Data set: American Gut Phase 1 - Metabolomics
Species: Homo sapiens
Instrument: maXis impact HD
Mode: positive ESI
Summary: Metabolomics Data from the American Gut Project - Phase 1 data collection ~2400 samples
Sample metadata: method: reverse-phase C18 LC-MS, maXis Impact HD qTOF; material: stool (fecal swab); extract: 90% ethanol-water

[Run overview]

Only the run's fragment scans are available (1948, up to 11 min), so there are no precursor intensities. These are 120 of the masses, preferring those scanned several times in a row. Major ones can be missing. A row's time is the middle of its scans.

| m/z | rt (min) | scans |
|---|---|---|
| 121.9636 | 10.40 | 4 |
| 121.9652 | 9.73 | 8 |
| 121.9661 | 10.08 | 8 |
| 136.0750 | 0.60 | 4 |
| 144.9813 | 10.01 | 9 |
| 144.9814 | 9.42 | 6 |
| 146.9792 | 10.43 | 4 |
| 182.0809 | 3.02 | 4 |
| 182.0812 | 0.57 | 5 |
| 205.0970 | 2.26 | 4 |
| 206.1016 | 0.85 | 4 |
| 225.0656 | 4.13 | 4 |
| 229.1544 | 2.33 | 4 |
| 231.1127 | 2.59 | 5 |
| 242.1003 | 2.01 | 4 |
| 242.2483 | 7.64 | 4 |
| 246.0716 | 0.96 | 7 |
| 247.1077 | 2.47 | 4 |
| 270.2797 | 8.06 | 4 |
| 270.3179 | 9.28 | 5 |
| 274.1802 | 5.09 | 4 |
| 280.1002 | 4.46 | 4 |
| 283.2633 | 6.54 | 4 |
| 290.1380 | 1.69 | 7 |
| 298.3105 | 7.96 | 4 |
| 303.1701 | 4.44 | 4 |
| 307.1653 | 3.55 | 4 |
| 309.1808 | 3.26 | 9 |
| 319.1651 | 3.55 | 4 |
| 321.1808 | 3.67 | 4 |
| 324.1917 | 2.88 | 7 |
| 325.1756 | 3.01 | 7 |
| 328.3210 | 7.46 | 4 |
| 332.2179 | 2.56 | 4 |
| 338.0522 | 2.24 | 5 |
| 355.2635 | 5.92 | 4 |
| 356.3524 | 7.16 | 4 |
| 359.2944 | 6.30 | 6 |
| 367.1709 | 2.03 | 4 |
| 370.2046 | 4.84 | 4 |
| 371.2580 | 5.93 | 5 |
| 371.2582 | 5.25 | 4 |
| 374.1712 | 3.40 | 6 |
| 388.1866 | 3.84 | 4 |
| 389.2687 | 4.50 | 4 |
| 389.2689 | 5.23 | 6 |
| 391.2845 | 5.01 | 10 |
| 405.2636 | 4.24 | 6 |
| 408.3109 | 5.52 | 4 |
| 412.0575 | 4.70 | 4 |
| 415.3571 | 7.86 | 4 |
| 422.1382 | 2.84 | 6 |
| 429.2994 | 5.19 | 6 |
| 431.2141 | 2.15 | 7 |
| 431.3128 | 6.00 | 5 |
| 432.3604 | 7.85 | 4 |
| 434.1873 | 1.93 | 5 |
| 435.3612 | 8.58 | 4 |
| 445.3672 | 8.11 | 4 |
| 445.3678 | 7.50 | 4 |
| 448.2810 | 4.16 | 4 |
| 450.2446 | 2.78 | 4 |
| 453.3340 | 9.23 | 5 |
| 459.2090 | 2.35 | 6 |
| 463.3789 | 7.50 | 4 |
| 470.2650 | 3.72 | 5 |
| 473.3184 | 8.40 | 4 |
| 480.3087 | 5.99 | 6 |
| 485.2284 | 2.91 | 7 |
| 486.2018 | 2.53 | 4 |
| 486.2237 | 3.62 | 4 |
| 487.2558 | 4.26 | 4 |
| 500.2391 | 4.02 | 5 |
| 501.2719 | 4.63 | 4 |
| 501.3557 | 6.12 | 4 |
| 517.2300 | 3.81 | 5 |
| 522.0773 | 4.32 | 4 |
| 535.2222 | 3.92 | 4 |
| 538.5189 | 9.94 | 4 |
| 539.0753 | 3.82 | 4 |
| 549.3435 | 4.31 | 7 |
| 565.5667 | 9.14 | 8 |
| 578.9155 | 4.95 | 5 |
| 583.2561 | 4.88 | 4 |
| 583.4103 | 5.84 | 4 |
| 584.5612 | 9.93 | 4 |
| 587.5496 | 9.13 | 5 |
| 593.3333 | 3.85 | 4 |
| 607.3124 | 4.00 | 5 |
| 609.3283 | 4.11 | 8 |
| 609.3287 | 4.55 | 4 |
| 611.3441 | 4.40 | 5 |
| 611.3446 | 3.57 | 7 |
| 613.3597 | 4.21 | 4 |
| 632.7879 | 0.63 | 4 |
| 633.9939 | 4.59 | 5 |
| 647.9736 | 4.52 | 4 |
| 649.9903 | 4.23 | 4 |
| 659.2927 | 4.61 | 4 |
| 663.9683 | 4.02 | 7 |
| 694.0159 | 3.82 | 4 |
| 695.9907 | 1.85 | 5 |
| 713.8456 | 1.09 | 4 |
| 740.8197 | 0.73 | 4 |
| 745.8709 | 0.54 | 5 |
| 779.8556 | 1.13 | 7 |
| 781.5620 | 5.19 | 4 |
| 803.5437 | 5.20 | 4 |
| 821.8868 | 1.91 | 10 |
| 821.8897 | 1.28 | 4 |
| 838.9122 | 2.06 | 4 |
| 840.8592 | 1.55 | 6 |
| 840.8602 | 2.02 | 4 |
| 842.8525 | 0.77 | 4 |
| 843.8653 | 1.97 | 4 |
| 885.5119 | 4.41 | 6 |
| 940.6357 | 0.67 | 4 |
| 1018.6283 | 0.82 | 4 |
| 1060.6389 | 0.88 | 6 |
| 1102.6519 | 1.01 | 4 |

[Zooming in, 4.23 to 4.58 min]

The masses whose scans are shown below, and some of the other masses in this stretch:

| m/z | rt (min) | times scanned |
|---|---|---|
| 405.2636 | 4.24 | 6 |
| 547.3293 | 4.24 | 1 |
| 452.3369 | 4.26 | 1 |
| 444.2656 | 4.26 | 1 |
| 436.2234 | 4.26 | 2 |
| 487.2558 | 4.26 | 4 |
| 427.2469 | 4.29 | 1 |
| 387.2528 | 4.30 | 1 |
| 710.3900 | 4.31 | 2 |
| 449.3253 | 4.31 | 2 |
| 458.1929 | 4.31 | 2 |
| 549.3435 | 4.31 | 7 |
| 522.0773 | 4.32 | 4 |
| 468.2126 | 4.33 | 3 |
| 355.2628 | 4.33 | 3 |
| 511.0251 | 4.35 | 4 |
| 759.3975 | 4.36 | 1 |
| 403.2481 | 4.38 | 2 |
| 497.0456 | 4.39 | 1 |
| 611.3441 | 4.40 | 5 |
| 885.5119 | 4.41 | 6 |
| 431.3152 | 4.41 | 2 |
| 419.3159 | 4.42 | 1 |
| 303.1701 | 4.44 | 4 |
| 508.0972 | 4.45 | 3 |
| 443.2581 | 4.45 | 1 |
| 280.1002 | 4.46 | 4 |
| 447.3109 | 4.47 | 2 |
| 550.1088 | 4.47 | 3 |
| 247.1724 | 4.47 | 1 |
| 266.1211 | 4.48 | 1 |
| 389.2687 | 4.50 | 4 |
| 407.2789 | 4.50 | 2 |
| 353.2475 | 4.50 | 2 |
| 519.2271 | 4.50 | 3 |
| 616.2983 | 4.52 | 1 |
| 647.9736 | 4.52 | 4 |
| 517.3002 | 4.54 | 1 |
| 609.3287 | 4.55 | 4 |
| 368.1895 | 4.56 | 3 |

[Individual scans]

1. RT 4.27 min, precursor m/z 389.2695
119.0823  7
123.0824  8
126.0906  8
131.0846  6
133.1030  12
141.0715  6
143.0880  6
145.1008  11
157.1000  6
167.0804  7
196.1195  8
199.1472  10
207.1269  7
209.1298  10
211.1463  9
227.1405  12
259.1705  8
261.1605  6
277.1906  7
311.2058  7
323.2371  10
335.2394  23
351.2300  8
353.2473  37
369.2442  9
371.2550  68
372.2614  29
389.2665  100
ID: The ion is C24H37O4+. Possibly formed in the source.

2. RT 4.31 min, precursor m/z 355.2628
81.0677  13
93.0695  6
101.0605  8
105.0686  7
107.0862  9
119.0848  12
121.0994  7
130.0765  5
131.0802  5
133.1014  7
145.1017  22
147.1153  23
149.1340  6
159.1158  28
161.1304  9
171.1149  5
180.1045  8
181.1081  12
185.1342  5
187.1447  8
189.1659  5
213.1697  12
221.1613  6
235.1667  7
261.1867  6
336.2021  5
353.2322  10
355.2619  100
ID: The ion is C24H35O2+.

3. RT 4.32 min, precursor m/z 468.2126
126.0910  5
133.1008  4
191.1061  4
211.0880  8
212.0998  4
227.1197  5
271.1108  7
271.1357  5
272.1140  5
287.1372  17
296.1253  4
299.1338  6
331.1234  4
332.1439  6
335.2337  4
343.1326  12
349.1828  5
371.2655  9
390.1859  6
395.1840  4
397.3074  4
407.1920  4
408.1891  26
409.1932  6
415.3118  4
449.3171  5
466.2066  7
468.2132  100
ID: Ion formula probably C25H30N3O6+. (p = 0.82).
Peak formulas, by exact mass:
- 408.1891 C23H26N3O4+ (loss of C2H4O2)
- 395.1840 C24H27O5+ (loss of CH3N3O)
- 343.1326 C23H19O3+
- 335.2337 C22H29N3+•
- 296.1253 C15H20O6+•
- 287.1372 C16H19N2O3+
- 272.1140 C15H16N2O3+•
- 271.1357 C20H17N+•
- 271.1108 C20H15O+
- 191.1061 C12H15O2+
- 133.1008 C10H13+
- 126.0910 C7H12NO+

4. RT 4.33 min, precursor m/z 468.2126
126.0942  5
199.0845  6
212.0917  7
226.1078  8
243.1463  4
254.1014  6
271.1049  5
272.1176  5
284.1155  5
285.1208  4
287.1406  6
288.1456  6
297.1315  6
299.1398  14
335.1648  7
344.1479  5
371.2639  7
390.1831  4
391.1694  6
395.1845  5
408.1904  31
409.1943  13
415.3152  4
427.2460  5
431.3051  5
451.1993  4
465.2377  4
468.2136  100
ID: Ion formula probably C25H30N3O6+. A better scan would help confirm this. (p = 0.80).
Peak formulas, by exact mass:
- 468.2136 C25H30N3O6+ precursor
- 408.1904 C23H26N3O4+ (loss of C2H4O2)
- 395.1845 C24H27O5+ (loss of CH3N3O)
- 344.1479 C19H22NO5+
- 335.1648 C22H23O3+
- 299.1398 C20H17N3+•
- 297.1315 C15H21O6+
- 288.1456 C16H20N2O3+•
- 287.1406 C19H17N3+•
- 285.1208 C13H19NO6+•
- 284.1155 C16H16N2O3+•
- 272.1176 C18H14N3+
- 271.1049 C12H17NO6+•
- 254.1014 C12H16NO5+
- 226.1078 C11H16NO4+
- 212.0917 C10H14NO4+

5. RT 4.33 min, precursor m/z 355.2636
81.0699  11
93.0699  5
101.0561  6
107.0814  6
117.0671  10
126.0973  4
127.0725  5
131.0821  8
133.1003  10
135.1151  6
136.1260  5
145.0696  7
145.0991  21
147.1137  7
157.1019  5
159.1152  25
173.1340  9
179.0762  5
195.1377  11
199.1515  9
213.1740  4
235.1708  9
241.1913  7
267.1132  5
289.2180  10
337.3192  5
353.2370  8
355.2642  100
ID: Ion formula probably C24H35O2+.

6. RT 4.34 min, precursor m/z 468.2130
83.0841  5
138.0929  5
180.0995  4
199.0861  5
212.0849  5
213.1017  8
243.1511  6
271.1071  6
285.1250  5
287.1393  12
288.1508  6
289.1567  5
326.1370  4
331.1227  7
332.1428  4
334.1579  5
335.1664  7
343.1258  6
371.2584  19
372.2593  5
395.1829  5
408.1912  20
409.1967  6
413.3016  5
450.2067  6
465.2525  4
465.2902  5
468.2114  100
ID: Ion formula probably C25H30N3O6+.

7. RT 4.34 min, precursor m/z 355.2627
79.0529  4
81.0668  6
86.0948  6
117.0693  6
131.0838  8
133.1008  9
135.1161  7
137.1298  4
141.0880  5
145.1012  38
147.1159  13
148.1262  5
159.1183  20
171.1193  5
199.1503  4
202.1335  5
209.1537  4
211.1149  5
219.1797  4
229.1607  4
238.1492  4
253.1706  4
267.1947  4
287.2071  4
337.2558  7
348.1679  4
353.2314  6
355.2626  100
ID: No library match. No confident formula. Fragments with one fitting formula: 147.1159 C11H15+, 145.1012 C11H13+, 135.1161 C10H15+, 133.1008 C10H13+, 117.0693 C9H9+.

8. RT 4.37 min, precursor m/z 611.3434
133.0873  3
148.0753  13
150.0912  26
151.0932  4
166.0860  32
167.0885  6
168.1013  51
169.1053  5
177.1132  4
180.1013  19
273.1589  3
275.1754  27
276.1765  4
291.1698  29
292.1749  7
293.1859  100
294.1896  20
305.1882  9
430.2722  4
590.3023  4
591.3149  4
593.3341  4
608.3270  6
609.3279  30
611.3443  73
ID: C33H47N4O7+; most likely C33H46N4O7 as [M+H]+. No structure assigned. (p = 0.81).
Peak formulas, by exact mass:
- 611.3443 C33H47N4O7+ precursor
- 430.2722 C29H36NO2+
- 305.1882 C22H25O+
- 293.1859 C16H25N2O3+
- 291.1698 C16H23N2O3+
- 275.1754 C16H23N2O2+
- 180.1013 C10H14NO2+
- 168.1013 C9H14NO2+
- 166.0860 C9H12NO2+
- 150.0912 C9H12NO+
- 148.0753 C9H10NO+

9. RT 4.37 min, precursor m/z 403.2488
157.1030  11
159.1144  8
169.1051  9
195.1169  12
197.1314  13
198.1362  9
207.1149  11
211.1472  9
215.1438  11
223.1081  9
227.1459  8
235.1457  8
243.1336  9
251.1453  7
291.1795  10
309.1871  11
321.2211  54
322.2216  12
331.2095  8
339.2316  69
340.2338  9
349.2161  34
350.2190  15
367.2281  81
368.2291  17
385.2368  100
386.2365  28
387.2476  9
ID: Ion formula probably C24H35O5+. A better scan would help confirm this. (p = 0.82).
Peak formulas, by exact mass:
- 385.2368 C24H33O4+ (loss of H2O)
- 349.2161 C24H29O2+ (loss of 3 H2O)
- 339.2316 C23H31O2+ (loss of CH2O2 + H2O)
- 321.2211 C23H29O+
- 211.1472 C16H19+
- 197.1314 C15H17+
- 195.1169 C15H15+

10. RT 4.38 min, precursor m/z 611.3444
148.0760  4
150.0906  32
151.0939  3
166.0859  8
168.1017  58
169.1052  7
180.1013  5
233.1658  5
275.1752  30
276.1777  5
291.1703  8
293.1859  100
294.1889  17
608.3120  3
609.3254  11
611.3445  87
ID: C33H47N4O7+; most likely C33H46N4O7 as [M+H]+. No structure assigned. (p = 0.82). Class: Tetrapyrroles and derivatives.
Peak formulas, by exact mass:
- 611.3445 C33H47N4O7+ precursor
- 293.1859 C16H25N2O3+
- 291.1703 C16H23N2O3+
- 275.1752 C16H23N2O2+
- 180.1013 C10H14NO2+
- 168.1017 C9H14NO2+
- 166.0859 C9H12NO2+
- 150.0906 C9H12NO+

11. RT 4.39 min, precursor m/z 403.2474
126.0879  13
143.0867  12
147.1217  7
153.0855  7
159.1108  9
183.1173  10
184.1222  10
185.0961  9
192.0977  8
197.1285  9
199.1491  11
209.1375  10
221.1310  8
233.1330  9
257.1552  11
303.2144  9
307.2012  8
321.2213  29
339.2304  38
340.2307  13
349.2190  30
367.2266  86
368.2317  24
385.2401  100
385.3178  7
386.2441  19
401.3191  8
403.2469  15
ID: The ion is C24H35O5+. A better scan would help confirm this.

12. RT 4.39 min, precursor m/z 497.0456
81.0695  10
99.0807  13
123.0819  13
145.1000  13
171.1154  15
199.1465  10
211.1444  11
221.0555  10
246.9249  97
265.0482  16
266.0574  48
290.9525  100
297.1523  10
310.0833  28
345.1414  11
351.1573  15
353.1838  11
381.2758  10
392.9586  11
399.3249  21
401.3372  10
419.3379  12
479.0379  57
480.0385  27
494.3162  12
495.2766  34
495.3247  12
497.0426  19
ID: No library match. No confident formula. Fragments with one fitting formula: 99.0807 C6H11O+, 81.0695 C6H9+.

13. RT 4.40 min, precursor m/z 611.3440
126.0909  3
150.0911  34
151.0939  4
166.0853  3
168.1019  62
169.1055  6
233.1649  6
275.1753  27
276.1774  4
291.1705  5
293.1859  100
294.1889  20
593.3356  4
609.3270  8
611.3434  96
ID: C33H47N4O7+; most likely C33H46N4O7 as [M+H]+. No structure assigned. (p = 0.79). Class: Tetrapyrroles and derivatives. A better scan would help confirm this.
Peak formulas, by exact mass:
- 611.3434 C33H47N4O7+ precursor
- 293.1859 C16H25N2O3+
- 291.1705 C16H23N2O3+
- 275.1753 C16H23N2O2+
- 233.1649 C14H21N2O+
- 168.1019 C9H14NO2+
- 150.0911 C9H12NO+

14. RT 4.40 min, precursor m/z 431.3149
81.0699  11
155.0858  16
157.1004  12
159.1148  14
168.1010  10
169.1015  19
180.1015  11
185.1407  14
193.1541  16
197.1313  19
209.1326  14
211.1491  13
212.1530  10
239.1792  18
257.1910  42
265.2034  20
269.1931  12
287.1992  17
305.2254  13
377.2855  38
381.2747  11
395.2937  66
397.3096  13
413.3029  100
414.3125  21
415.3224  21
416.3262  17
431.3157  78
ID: The ion is C27H43O4+. (p = 0.98).
Peak formulas, by exact mass:
- 431.3157 C27H43O4+ precursor
- 414.3125 C27H42O3+•
- 413.3029 C27H41O3+ (loss of H2O)
- 395.2937 C27H39O2+ (loss of 2 H2O)
- 287.1992 C19H27O2+
- 239.1792 C18H23+
- 209.1326 C16H17+
- 197.1313 C15H17+
- 169.1015 C13H13+
- 157.1004 C12H13+
- 155.0858 C12H11+
- 81.0699 C6H9+

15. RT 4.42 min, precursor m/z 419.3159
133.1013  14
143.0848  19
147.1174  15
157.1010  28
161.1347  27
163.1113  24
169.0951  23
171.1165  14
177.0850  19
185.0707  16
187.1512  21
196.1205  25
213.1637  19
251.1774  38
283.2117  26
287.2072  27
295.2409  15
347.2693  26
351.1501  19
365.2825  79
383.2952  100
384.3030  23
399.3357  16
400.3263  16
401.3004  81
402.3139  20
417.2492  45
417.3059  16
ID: The ion is C26H43O4+.

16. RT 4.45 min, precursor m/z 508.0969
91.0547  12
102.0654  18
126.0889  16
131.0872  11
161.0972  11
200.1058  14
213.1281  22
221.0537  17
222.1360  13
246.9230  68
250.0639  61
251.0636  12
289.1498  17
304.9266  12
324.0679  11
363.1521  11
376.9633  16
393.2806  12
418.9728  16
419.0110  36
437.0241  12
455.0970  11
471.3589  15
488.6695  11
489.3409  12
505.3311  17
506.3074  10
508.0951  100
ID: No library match. No confident formula. Fragments with one fitting formula: 102.0654 C3H8N3O+, 91.0547 C7H7+. Often a marker: 91.0547 (benzyl or tropylium); isomers are possible.

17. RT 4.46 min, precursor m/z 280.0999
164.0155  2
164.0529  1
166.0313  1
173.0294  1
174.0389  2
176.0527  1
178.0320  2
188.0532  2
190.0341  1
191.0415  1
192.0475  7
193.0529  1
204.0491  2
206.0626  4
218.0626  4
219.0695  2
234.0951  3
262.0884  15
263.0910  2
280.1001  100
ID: The ion is C14H18NO3S+. (p = 0.99).
Peak formulas, by exact mass:
- 280.1001 C14H18NO3S+ precursor
- 262.0884 C14H16NO2S+ (loss of H2O)
- 234.0951 C13H16NOS+ (loss of CH2O2)
- 218.0626 C12H12NOS+ (loss of C2H6O2)
- 206.0626 C11H12NOS+ (loss of C3H6O2)
- 192.0475 C10H10NOS+ (loss of C4H8O2)
- 188.0532 C11H10NS+ (loss of C3H8O3)
- 178.0320 C9H8NOS+
- 164.0529 C9H10NS+
- 164.0155 C8H6NOS+

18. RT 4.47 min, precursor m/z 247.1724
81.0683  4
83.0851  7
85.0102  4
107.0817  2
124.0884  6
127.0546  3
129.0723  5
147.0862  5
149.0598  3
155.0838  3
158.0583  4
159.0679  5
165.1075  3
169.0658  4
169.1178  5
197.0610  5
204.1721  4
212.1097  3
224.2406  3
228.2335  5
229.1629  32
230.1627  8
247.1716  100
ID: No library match. No confident formula. Fragments with one fitting formula: 83.0851 C6H11+.

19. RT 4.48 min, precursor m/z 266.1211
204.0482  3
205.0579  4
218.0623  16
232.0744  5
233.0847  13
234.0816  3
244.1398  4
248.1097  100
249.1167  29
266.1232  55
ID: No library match. Candidate ion formulas, none certain: C14H20NO2S+, score 0.88. Top candidate: [M+H]+ of C14H19NO2S. Under C14H20NO2S+: fragment formulas: 248.1097 C14H18NOS+, 218.0623 C12H12NOS+. Losses from the precursor: H2O to 248.1097.

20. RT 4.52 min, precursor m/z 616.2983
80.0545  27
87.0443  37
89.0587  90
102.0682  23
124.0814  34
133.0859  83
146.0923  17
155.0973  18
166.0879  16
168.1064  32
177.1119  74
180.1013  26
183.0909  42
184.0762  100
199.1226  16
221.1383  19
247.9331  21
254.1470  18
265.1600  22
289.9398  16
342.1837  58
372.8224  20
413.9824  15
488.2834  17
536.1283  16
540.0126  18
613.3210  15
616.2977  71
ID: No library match. No confident formula. Fragments with one fitting formula: 133.0859 C6H13O3+, 89.0587 C4H9O2+, 87.0443 C4H7O2+. Often a marker: 133.0859 (polyethylene glycol unit), 89.0587 (polyethylene glycol unit); isomers are possible.

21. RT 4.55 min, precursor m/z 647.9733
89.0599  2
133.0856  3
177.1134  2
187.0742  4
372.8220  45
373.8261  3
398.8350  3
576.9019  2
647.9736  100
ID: Reads as inorganic or metal-containing ion. (p = 0.80)

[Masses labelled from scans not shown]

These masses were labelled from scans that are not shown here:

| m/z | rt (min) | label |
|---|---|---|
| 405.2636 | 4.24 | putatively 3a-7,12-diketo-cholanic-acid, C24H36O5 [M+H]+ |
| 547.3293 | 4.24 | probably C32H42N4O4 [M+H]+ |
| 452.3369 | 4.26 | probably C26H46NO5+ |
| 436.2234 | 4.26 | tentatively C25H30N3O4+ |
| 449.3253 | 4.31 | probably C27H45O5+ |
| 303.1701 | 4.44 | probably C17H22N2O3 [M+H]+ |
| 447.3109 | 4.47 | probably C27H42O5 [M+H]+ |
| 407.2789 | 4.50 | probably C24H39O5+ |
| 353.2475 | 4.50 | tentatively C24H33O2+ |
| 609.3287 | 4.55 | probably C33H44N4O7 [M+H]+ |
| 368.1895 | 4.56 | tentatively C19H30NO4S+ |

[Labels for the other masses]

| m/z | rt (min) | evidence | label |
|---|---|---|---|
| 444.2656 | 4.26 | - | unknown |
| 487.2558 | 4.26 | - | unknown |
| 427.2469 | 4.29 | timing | probably [M+Na]+ of the molecule that gives 405.2636 (putatively 3a-7,12-diketo-cholanic-acid) |
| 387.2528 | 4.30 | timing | probably [M+H-H2O]+ of the molecule that gives 405.2636 (putatively 3a-7,12-diketo-cholanic-acid) |
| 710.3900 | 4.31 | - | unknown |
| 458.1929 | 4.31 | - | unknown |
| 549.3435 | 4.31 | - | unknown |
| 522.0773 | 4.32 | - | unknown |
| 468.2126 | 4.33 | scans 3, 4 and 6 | tentatively C25H30N3O6+ |
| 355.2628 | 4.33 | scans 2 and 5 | probably C24H35O2+ |
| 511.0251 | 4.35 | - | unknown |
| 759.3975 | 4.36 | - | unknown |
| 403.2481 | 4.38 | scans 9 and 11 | tentatively C24H35O5+ |
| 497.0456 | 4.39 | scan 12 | unknown |
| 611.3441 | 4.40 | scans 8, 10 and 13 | probably C33H46N4O7 [M+H]+ |
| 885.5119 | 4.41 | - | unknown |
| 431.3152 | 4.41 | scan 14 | C27H43O4+ |
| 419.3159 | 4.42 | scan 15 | probably C26H43O4+ |
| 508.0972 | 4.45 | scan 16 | unknown |
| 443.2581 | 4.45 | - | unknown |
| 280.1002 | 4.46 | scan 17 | C14H18NO3S+ |
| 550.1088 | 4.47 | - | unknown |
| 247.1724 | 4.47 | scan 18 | unknown |
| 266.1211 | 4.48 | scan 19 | unknown |
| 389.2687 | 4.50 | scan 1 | probably C24H37O4+ |
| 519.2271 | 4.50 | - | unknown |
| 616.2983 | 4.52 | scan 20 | unknown |
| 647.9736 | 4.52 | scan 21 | probably an inorganic or metal-containing ion |
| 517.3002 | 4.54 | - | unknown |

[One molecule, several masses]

- At 4.24 min, 3 masses probably come from one molecule, putatively 3a-7,12-diketo-cholanic-acid (C24H36O5): 405.2636 [M+H]+, 427.2469 [M+Na]+ and 387.2528 [M+H-H2O]+.